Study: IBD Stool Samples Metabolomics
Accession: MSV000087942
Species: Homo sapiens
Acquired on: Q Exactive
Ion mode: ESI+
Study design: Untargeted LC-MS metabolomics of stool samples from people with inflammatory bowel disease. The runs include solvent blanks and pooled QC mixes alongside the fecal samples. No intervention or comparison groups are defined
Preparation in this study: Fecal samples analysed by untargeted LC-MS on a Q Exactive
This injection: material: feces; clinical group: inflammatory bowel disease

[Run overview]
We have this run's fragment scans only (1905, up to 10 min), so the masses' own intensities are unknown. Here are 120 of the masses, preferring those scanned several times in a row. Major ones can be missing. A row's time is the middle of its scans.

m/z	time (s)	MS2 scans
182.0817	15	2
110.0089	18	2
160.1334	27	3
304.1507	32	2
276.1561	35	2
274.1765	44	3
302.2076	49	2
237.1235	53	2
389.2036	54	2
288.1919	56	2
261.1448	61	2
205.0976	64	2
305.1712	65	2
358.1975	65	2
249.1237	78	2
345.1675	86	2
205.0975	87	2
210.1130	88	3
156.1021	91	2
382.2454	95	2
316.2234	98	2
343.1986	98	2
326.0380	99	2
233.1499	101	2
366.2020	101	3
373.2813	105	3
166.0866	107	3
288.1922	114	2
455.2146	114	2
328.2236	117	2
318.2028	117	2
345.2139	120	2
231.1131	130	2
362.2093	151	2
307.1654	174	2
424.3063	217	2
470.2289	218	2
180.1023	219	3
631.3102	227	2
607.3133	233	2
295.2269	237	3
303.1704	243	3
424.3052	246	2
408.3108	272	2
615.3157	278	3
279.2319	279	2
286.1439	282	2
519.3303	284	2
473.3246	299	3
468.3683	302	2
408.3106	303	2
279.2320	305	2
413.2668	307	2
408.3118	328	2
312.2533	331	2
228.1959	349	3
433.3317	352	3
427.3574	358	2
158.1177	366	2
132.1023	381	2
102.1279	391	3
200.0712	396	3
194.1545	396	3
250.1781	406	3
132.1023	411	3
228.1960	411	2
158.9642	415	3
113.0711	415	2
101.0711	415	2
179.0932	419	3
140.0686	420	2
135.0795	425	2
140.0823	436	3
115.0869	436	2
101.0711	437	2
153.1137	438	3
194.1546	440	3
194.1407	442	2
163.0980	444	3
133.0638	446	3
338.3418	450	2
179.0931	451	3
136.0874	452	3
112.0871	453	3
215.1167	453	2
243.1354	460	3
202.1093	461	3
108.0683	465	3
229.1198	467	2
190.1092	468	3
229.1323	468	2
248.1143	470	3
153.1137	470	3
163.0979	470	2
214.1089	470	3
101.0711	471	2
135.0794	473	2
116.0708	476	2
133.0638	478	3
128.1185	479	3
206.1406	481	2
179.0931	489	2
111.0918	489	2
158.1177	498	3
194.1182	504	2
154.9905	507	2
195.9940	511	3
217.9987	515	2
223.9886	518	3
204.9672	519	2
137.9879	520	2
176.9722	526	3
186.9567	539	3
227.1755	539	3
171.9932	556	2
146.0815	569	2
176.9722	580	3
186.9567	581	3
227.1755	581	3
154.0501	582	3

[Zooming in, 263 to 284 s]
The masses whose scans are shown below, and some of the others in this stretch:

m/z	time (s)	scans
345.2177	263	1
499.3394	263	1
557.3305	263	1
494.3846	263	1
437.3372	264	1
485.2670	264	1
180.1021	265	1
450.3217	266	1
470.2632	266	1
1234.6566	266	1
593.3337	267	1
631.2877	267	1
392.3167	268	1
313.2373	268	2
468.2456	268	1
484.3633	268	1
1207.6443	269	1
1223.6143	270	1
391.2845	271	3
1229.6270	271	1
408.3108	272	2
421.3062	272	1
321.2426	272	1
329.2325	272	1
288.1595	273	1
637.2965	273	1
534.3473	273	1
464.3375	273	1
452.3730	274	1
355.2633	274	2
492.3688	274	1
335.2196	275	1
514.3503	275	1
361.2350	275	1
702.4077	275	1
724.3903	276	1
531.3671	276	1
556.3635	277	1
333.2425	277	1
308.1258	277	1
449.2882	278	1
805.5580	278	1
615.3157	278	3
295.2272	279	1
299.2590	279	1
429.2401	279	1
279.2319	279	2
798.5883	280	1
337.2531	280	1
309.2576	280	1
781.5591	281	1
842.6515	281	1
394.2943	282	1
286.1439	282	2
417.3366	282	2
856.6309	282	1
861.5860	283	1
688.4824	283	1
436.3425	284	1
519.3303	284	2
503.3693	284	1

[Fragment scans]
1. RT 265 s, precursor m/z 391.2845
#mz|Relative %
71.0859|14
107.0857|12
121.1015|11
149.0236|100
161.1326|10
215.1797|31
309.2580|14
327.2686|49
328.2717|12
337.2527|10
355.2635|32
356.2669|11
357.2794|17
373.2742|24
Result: Ion C24H39O4+, likely [M+H]+ of C24H38O4; structure open. Confidence 0.72.
Peak assignments: 373.2742 C24H37O3+ (H2O lost); 355.2635 C24H35O2+ (2 H2O lost); 337.2527 C24H33O+ (3 H2O lost); 327.2686 C23H35O+ (CH2O2 + H2O lost); 309.2580 C23H33+; 215.1797 C16H23+ (C8H16O4 lost); 161.1326 C12H17+; 149.0236 C8H5O3+; 121.1015 C9H13+; 107.0857 C8H11+; 71.0859 C5H11+
Chance of each structure for C24H38O4 [M+H]+: CC12CCCCC1CCC1C2CCC2(C)C(CCC(C(=O)O)C(=O)O)CCC12, p=9%; 12alpha-hydroxy-3-oxo-5beta-cholan-24-oate, CC(CCC(=O)O)C1CCC2C3CCC4CC(=O)CCC4(C)C3CC(O)C12C, p=9%; 3beta-Hydroxy-11-oxo-5beta-cholan-24-oic Acid, CC(CCC(=O)O)C1CCC2C3CCC4CC(O)CCC4(C)C3C(=O)CC12C, p=6%; CC(CCC(=O)O)C1CCC2C3CCC4CCCCC4(C)C3C(=O)C(O)C12C, p=4%; CC(CC(O)C(=O)O)C1CCC2C3CCC4CCCCC4(C)C3CC(=O)C12C, p=3%; none of these, p=69%

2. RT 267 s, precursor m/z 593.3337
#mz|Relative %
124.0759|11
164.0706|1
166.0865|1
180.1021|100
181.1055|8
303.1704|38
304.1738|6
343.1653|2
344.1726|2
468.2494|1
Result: [M+H]+ of C33H44N4O6; best candidate, uncertain: Urobilinogen, CCC1=C(C)C(Cc2[nH]c(Cc3[nH]c(CC4NC(=O)C(C)=C4CC)c(C)c3CCC(=O)O)c(CCC(=O)O)c2C)NC1=O. Confidence 0.65.
Peak assignments: 303.1704 C17H23N2O3+; 180.1021 C10H14NO2+; 124.0759 C7H10NO+
Chance of each structure for C33H44N4O6 [M+H]+: Urobilinogen, CCC1=C(C)C(Cc2[nH]c(Cc3[nH]c(CC4NC(=O)C(C)=C4CC)c(C)c3CCC(=O)O)c(CCC(=O)O)c2C)NC1=O, p=65%; CCC1=C(C)C(Cc2[nH]c(Cc3[nH]c(CC4NC(=O)C(CC)=C4C)c(C)c3CCC(=O)O)c(CCC(=O)O)c2C)NC1=O, p=6%; none of these, p=29%

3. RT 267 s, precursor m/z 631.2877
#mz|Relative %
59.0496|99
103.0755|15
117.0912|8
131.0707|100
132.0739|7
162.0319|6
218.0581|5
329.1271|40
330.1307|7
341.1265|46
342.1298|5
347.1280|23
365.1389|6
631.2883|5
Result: Appears at about the same time as scan 2, and together they fit one molecule, C33H44N4O6, as [M+H]+ there and [M+K]+ here. From this scan alone: Low-mass fragments fit 131.0707 C6H11O3+, 117.0912 C6H13O2+, 103.0755 C5H11O2+, 59.0496 C3H7O+.

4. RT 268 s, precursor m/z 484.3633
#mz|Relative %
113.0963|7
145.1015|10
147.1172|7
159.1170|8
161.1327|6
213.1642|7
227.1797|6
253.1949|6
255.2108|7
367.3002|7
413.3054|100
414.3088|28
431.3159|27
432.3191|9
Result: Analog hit: trihydroxycholestanoic acid | CC(CCCC(C)C1CCC2C3C(O)CC4CC(O)CCC4(C)C3CC(O)C12C)C(=O)O | [M+NH4]+ | delta +15.9949 | +O. That gives C27H46O6 ([M+NH4]+). Most simply an extra oxygen (hydroxylated or oxidized form), position undetermined. Treat the relationship as a lead only.
Peak assignments: 431.3159 C27H43O4+ (2 H2O + NH3 lost); 413.3054 C27H41O3+; 255.2108 C19H27+; 253.1949 C19H25+; 227.1797 C17H23+; 213.1642 C16H21+; 161.1327 C12H17+; 159.1170 C12H15+; 147.1172 C11H15+; 145.1015 C11H13+; 113.0963 C7H13O+

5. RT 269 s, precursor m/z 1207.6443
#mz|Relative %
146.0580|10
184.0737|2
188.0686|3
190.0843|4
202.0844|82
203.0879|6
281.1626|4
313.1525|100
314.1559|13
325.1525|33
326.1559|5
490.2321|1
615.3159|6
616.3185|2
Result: Tentative composition C66H88N8NaO12+. Confidence 0.58.
Peak assignments: 281.1626 C16H22N2NaO+; 146.0580 C7H9NNaO+

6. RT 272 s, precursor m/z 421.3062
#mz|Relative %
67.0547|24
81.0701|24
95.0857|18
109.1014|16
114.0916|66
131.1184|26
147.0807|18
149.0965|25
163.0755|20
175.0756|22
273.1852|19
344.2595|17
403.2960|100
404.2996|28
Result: Ion C24H41N2O4+, likely [M+H]+ of C24H40N2O4; structure open. Confidence 0.82.
Peak assignments: 403.2960 C24H39N2O3+ (H2O lost); 344.2595 C22H34NO2+ (C2H7NO2 lost); 273.1852 C18H25O2+ (C6H16N2O2 lost); 175.0756 C11H11O2+; 163.0755 C10H11O2+; 149.0965 C10H13O+; 147.0807 C10H11O+; 131.1184 C6H15N2O+; 114.0916 C6H12NO+; 109.1014 C8H13+; 95.0857 C7H11+; 81.0701 C6H9+; 67.0547 C5H7+

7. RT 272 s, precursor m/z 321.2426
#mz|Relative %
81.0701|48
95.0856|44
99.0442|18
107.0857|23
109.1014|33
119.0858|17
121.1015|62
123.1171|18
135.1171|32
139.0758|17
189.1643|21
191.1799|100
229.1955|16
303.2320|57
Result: Ion C20H33O3+, likely [M+H]+ of C20H32O3; structure open. Confidence 0.84.
Peak assignments: 303.2320 C20H31O2+ (H2O lost); 229.1955 C17H25+ (C3H8O3 lost); 191.1799 C14H23+ (C6H10O3 lost); 189.1643 C14H21+ (C6H12O3 lost); 139.0758 C8H11O2+ (C12H22O lost); 135.1171 C10H15+ (C10H18O3 lost); 123.1171 C9H15+ (C11H18O3 lost); 121.1015 C9H13+; 119.0858 C9H11+; 109.1014 C8H13+; 107.0857 C8H11+; 99.0442 C5H7O2+; 95.0856 C7H11+; 81.0701 C6H9+

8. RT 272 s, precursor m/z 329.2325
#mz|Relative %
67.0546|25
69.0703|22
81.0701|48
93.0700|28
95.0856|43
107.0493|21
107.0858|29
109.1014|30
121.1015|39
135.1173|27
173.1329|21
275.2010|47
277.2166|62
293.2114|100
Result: Mass differences fit 2 H2O to 293.2114, 3 H2O to 275.2010. Low-mass fragments fit 135.1173 C10H15+, 121.1015 C9H13+, 109.1014 C8H13+, 107.0858 C8H11+, 107.0493 C7H7O+, 95.0856 C7H11+, 93.0700 C7H9+, 81.0701 C6H9+, 69.0703 C5H9+, 67.0546 C5H7+.

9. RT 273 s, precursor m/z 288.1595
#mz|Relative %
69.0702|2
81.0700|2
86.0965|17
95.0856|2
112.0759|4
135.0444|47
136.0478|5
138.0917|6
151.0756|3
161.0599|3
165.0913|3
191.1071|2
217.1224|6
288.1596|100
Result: Tentative: Piperanine (C17H21NO3, [M+H]+), O=C(C=CCCc1ccc2c(c1)OCO2)N1CCCCC1, or a close isomer.
Peak assignments: 288.1596 C17H22NO3+ (precursor); 161.0599 C10H9O2+ (C7H13NO lost); 138.0917 C8H12NO+ (C9H10O2 lost); 135.0444 C8H7O2+ (C9H15NO lost); 112.0759 C6H10NO+ (C11H12O2 lost); 86.0965 C5H12N+; 69.0702 C5H9+

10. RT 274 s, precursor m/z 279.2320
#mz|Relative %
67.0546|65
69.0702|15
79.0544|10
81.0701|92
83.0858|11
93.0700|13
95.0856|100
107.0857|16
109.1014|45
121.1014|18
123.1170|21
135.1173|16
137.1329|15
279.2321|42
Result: The ion is C18H31O2+. Confidence 1.00. Class: Fatty Acyls.
Peak assignments: 279.2321 C18H31O2+ (precursor); 137.1329 C10H17+ (C8H14O2 lost); 135.1173 C10H15+ (C8H16O2 lost); 123.1170 C9H15+ (C9H16O2 lost); 121.1014 C9H13+ (C9H18O2 lost); 109.1014 C8H13+ (C10H18O2 lost); 107.0857 C8H11+ (C10H20O2 lost); 95.0856 C7H11+ (C11H20O2 lost); 93.0700 C7H9+ (C11H22O2 lost); 83.0858 C6H11+ (C12H20O2 lost); 81.0701 C6H9+ (C12H22O2 lost); 79.0544 C6H7+; 69.0702 C5H9+; 67.0546 C5H7+

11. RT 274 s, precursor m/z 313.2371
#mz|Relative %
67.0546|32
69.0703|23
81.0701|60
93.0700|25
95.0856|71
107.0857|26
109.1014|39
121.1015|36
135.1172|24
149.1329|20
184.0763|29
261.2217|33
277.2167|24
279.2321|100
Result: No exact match. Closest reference: FA 18:2;O ([M+H-H2O]+ 279.2319), shifted by +34.0055 (+H2O2). Ion formula C18H33O4+. Probably two hydroxyls across a double bond; the site is not known. The formula is firmer than the structure.
Peak assignments: 277.2167 C18H29O2+ (2 H2O lost); 149.1329 C11H17+ (C7H16O4 lost); 135.1172 C10H15+ (C8H18O4 lost); 121.1015 C9H13+ (C9H20O4 lost); 109.1014 C8H13+; 107.0857 C8H11+; 95.0856 C7H11+; 93.0700 C7H9+; 81.0701 C6H9+; 69.0703 C5H9+; 67.0546 C5H7+

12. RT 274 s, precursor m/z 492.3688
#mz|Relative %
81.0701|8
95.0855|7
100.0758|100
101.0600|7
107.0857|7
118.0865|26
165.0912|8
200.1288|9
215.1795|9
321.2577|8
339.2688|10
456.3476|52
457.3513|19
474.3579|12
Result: Likely Val-DCA, CC(C)C(NC(=O)CCC(C)C1CCC2C3CCC4CC(O)CCC4(C)C3CC(O)C12C)C(=O)O or a close isomer (C29H49NO5, [M+H]+). Confidence 0.71.
Peak assignments: 474.3579 C29H48NO4+ (H2O lost); 456.3476 C29H46NO3+ (2 H2O lost); 215.1795 C16H23+; 200.1288 C10H18NO3+; 165.0912 C10H13O2+; 118.0865 C5H12NO2+; 107.0857 C8H11+; 101.0600 C5H9O2+; 100.0758 C5H10NO+; 95.0855 C7H11+; 81.0701 C6H9+

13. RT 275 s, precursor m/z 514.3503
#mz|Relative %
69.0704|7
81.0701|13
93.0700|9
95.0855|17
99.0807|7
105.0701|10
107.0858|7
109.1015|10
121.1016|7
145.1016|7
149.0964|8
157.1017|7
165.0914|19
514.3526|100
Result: Comes out with scan 12, and the two masses fit one molecule, C29H49NO5, as [M+H]+ there and [M+Na]+ here. So this ion is probably C29H49NNaO5+.
Peak assignments: 514.3526 C29H49NNaO5+ (precursor); 165.0914 C10H13O2+; 157.1017 C12H13+; 149.0964 C10H13O+; 145.1016 C11H13+; 121.1016 C9H13+; 109.1015 C8H13+; 107.0858 C8H11+; 105.0701 C8H9+; 99.0807 C6H11O+; 95.0855 C7H11+; 93.0700 C7H9+; 81.0701 C6H9+; 69.0704 C5H9+

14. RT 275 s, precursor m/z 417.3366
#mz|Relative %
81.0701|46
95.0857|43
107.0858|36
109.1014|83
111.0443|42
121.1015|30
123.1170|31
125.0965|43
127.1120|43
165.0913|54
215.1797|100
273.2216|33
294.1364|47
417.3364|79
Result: The ion is C27H45O3+. Confidence 1.00.
Peak assignments: 417.3364 C27H45O3+ (precursor); 273.2216 C19H29O+ (C8H16O2 lost); 215.1797 C16H23+; 165.0913 C10H13O2+; 127.1120 C8H15O+; 125.0965 C8H13O+; 123.1170 C9H15+; 121.1015 C9H13+; 111.0443 C6H7O2+; 109.1014 C8H13+; 107.0858 C8H11+; 95.0857 C7H11+; 81.0701 C6H9+

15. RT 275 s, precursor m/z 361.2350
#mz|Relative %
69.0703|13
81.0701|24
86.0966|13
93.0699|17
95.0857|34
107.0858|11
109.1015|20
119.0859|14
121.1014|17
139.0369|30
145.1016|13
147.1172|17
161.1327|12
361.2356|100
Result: Low-mass fragments fit 161.1327 C12H17+, 147.1172 C11H15+, 145.1016 C11H13+, 121.1014 C9H13+, 119.0859 C9H11+, 109.1015 C8H13+, 107.0858 C8H11+, 95.0857 C7H11+, 93.0699 C7H9+, 86.0966 C5H12N+, 81.0701 C6H9+, 69.0703 C5H9+. Often a marker: 86.0966 (leucine or isoleucine immonium); isomers are possible.

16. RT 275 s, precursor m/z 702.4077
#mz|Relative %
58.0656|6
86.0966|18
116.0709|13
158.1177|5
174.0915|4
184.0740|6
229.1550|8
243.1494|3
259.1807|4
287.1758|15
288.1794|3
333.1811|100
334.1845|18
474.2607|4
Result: Low-mass fragments fit 158.1177 C8H16NO2+, 116.0709 C5H10NO2+, 86.0966 C5H12N+, 58.0656 C3H8N+.

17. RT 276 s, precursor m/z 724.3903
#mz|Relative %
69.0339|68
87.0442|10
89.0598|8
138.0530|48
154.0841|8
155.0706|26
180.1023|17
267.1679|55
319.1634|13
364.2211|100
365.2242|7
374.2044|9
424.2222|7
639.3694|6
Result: Low-mass fragments fit 155.0706 C8H11O3+, 89.0598 C4H9O2+, 87.0442 C4H7O2+, 69.0339 C4H5O+.

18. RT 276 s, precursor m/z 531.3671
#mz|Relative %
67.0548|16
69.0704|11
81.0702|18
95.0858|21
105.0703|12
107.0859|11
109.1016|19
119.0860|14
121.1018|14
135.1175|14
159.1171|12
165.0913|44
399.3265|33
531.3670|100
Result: The ion is C32H51O6+. This scan alone may not settle the call. Confidence 0.91.
Peak assignments: 531.3670 C32H51O6+ (precursor); 399.3265 C27H43O2+ (C5H8O4 lost); 165.0913 C10H13O2+; 159.1171 C12H15+; 135.1175 C10H15+; 121.1018 C9H13+; 119.0860 C9H11+; 109.1016 C8H13+; 107.0859 C8H11+; 105.0703 C8H9+; 95.0858 C7H11+; 81.0702 C6H9+; 69.0704 C5H9+; 67.0548 C5H7+

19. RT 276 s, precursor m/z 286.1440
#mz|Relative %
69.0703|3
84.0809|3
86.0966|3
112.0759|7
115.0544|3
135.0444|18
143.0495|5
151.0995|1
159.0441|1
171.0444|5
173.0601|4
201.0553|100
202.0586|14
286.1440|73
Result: Level 2: Piperine | C17H19NO3 | [M+H]+ | O=C(C=CC=Cc1ccc2c(c1)OCO2)N1CCCCC1 No standard was run, so an isomer is possible.
Peak assignments: 286.1440 C17H20NO3+ (precursor); 201.0553 C12H9O3+ (C5H11N lost); 173.0601 C11H9O2+ (C6H11NO lost); 171.0444 C11H7O2+ (C6H13NO lost); 159.0441 C10H7O2+ (C7H13NO lost); 143.0495 C10H7O+ (C7H13NO2 lost); 135.0444 C8H7O2+ (C9H13NO lost); 115.0544 C9H7+ (C8H13NO3 lost); 112.0759 C6H10NO+ (C11H10O2 lost); 86.0966 C5H12N+; 84.0809 C5H10N+ tetrahydropyridinium (piperidine type); 69.0703 C5H9+

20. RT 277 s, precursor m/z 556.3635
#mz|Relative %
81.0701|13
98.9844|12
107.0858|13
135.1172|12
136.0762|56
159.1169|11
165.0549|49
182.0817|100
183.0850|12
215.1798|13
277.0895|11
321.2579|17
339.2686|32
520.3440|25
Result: C33H49NO6, seen as [M+H]+. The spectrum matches Tyr-DCA, CC(CCC(=O)NC(Cc1ccc(O)cc1)C(=O)O)C1CCC2C3CCC4CC(O)CCC4(C)C3CC(O)C12C (MSI level 2). Ambiguous: Tyr-CDCA (CC(CCC(=O)NC(Cc1ccc(O)cc1)C(=O)O)C1CCC2C3C(O)CC4CC(O)CCC4(C)C3CCC12C) fits too.
Peak assignments: 520.3440 C33H46NO4+ (2 H2O lost); 339.2686 C24H35O+; 321.2579 C24H33+; 215.1798 C16H23+; 182.0817 C9H12NO3+; 165.0549 C9H9O3+; 159.1169 C12H15+; 136.0762 C8H10NO+; 135.1172 C10H15+; 107.0858 C8H11+; 81.0701 C6H9+

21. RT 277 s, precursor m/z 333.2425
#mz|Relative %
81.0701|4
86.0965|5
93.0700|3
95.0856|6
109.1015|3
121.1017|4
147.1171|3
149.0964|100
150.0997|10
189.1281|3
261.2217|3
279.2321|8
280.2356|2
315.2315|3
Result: The ion is C21H33O3+. Confidence 0.99.
Peak assignments: 279.2321 C18H31O2+ (C3H2O lost); 149.0964 C10H13O+ (C11H20O2 lost); 95.0856 C7H11+

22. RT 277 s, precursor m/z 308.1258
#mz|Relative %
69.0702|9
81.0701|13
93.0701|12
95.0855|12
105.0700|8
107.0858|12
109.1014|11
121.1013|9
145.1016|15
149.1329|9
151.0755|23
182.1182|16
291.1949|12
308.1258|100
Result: Appears at about the same time as scan 19, and the two masses fit one molecule, C17H19NO3, as [M+H]+ there and [M+Na]+ here. Likely Piperine, O=C(C=CC=Cc1ccc2c(c1)OCO2)N1CCCCC1 (C17H19NO3, [M+Na]+). This ion alone may not settle the call. Confidence 0.80.
Peak assignments: 308.1258 C17H19NNaO3+ (precursor); 182.1182 C10H16NO2+ (C7H3NaO lost); 151.0755 C9H11O2+ (C8H8NNaO lost); 149.1329 C11H17+ (C6H2NNaO3 lost); 145.1016 C11H13+ (C6H6NNaO3 lost); 121.1013 C9H13+ (C8H6NNaO3 lost); 109.1014 C8H13+ (C9H6NNaO3 lost); 107.0858 C8H11+; 105.0700 C8H9+; 95.0855 C7H11+; 93.0701 C7H9+; 81.0701 C6H9+; 69.0702 C5H9+

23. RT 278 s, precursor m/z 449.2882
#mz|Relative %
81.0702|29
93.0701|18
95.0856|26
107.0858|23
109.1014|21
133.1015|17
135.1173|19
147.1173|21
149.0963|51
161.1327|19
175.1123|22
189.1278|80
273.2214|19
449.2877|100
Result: Tentative composition C24H42NaO6+. This ion alone may not settle the call. Confidence 0.85.
Peak assignments: 449.2877 C24H42NaO6+ (precursor); 273.2214 C19H29O+; 189.1278 C13H17O+; 175.1123 C12H15O+; 161.1327 C12H17+; 149.0963 C10H13O+; 147.1173 C11H15+; 135.1173 C10H15+; 133.1015 C10H13+; 109.1014 C8H13+; 107.0858 C8H11+; 95.0856 C7H11+; 93.0701 C7H9+; 81.0702 C6H9+

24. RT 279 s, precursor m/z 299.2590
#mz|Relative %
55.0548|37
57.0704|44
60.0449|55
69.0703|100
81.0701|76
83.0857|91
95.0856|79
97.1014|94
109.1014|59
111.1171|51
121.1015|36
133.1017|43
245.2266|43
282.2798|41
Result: The ion is C18H35O3+. Confidence 1.00.
Peak assignments: 245.2266 C18H29+ (3 H2O lost); 133.1017 C10H13+; 121.1015 C9H13+; 111.1171 C8H15+ (C10H20O3 lost); 109.1014 C8H13+ (C10H22O3 lost); 97.1014 C7H13+; 95.0856 C7H11+; 83.0857 C6H11+; 81.0701 C6H9+; 69.0703 C5H9+; 57.0704 C4H9+; 55.0548 C4H7+

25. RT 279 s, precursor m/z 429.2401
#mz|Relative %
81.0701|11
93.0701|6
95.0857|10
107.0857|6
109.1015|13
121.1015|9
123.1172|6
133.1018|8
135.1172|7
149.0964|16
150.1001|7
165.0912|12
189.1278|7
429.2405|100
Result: Tentative composition C24H38KO4+. This scan alone may not settle the call. Confidence 0.76.
Peak assignments: 429.2405 C24H38KO4+ (precursor); 189.1278 C13H17O+; 165.0912 C10H13O2+; 149.0964 C10H13O+; 135.1172 C10H15+; 133.1018 C10H13+; 123.1172 C9H15+; 121.1015 C9H13+; 109.1015 C8H13+; 107.0857 C8H11+; 95.0857 C7H11+; 93.0701 C7H9+; 81.0701 C6H9+

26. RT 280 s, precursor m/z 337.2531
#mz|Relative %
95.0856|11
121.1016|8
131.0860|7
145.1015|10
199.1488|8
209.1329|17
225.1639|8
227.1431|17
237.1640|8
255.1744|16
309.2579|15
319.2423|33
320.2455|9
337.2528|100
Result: Tentative composition C24H33O+. This scan alone may not settle the call. Confidence 0.89.
Peak assignments: 337.2528 C24H33O+ (precursor); 319.2423 C24H31+ (H2O lost); 309.2579 C23H33+ (CO lost); 255.1744 C18H23O+ (C6H10 lost); 237.1640 C18H21+ (C6H12O lost); 227.1431 C16H19O+ (C8H14 lost); 225.1639 C17H21+ (C7H12O lost); 209.1329 C16H17+ (C8H16O lost); 199.1488 C15H19+ (C9H14O lost); 145.1015 C11H13+ (C13H20O lost); 131.0860 C10H11+; 121.1016 C9H13+; 95.0856 C7H11+

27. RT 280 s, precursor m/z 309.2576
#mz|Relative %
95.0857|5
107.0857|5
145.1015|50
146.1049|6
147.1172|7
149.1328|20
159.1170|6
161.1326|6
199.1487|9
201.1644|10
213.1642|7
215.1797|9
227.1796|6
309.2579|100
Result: Tentative formulas, best first: C23H33+, score 0.81. Under C23H33+: fragment formulas: 227.1796 C17H23+, 215.1797 C16H23+, 213.1642 C16H21+, 201.1644 C15H21+, 199.1487 C15H19+, 161.1326 C12H17+, 159.1170 C12H15+, 149.1328 C11H17+, 147.1172 C11H15+, 145.1015 C11H13+, 107.0857 C8H11+, 95.0857 C7H11+.

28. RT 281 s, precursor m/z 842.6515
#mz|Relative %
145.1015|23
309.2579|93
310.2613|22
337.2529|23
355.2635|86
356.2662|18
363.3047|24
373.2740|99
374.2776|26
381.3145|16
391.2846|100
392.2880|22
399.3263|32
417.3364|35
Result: Low-mass fragments fit 145.1015 C11H13+.

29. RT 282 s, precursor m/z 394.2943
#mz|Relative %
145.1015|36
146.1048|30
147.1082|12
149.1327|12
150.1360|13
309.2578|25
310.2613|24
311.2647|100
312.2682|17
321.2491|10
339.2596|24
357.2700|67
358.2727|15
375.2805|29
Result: Tentative composition C23H40NO4+. This scan alone may not settle the call. Some main peaks are unassigned, so the spectrum may be mixed.

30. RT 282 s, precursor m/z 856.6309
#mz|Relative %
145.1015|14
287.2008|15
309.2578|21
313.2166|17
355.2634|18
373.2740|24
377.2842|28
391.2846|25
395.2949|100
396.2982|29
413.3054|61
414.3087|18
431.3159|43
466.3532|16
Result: Low-mass fragments fit 145.1015 C11H13+.

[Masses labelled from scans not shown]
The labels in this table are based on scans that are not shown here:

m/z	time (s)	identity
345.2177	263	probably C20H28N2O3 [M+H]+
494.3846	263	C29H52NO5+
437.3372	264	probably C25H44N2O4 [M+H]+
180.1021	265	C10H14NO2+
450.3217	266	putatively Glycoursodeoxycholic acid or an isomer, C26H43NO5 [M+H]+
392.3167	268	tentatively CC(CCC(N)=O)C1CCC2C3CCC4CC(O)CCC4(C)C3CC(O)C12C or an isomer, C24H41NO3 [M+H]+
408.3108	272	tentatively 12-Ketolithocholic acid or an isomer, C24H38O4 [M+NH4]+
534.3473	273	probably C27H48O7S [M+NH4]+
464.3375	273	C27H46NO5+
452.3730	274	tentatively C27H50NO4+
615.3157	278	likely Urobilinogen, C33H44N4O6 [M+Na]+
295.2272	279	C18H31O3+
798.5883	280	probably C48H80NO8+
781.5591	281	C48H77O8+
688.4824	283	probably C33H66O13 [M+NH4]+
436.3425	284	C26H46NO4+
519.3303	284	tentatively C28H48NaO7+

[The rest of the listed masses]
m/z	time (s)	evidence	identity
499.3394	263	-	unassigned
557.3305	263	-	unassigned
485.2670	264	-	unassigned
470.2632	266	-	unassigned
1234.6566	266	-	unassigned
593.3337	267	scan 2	tentatively Urobilinogen, C33H44N4O6 [M+H]+
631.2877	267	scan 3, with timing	probably [M+K]+ of the molecule that gives 593.3337 (tentatively Urobilinogen)
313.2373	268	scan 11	C18H33O4+
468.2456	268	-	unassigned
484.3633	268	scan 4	probably C27H46O6 [M+NH4]+
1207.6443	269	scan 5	tentatively C66H88N8NaO12+
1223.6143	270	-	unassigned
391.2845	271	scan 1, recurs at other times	probably C24H38O4 [M+H]+ (perhaps background, or a peak's tail)
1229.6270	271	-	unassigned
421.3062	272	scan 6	probably C24H40N2O4 [M+H]+
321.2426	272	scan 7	probably C20H32O3 [M+H]+
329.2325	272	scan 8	unassigned
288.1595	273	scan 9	tentatively Piperanine or an isomer, C17H21NO3 [M+H]+
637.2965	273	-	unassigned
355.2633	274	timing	probably [M+H-2H2O]+ of the molecule that gives 408.3108 (tentatively 12-Ketolithocholic acid or an isomer)
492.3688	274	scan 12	likely Val-DCA or an isomer, C29H49NO5 [M+H]+
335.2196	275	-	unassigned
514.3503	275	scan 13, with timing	probably [M+Na]+ of the molecule that gives 492.3688 (likely Val-DCA or an isomer)
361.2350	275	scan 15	unassigned
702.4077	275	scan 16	unassigned
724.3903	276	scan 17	unassigned
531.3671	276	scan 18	probably C32H51O6+
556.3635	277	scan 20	putatively Tyr-DCA or an isomer, C33H49NO6 [M+H]+
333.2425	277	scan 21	C21H33O3+
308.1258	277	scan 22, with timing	probably [M+Na]+ of the molecule that gives 286.1439 (putatively Piperine)
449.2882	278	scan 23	tentatively C24H42NaO6+
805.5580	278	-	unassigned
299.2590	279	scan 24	C18H35O3+
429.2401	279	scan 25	tentatively C24H38KO4+
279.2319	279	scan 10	C18H31O2+
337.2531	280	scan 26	tentatively C24H33O+
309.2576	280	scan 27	unassigned
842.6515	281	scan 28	unassigned
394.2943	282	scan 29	tentatively C23H40NO4+ (the spectrum may be mixed)
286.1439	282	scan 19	putatively Piperine, C17H19NO3 [M+H]+
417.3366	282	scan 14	C27H45O3+
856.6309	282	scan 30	unassigned
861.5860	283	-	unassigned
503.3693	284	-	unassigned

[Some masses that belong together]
- At 267 s, 2 masses probably come from one molecule, tentatively Urobilinogen (C33H44N4O6): 593.3337 [M+H]+ and 631.2877 [M+K]+.
- At 272 s, 2 masses probably come from one molecule, tentatively 12-Ketolithocholic acid or an isomer (C24H38O4): 408.3108 [M+NH4]+ and 355.2633 [M+H-2H2O]+.
- At 274 s, 2 masses probably come from one molecule, likely Val-DCA or an isomer (C29H49NO5): 492.3688 [M+H]+ and 514.3503 [M+Na]+.
- At 282 s, 2 masses probably come from one molecule, putatively Piperine (C17H19NO3): 286.1439 [M+H]+ and 308.1258 [M+Na]+.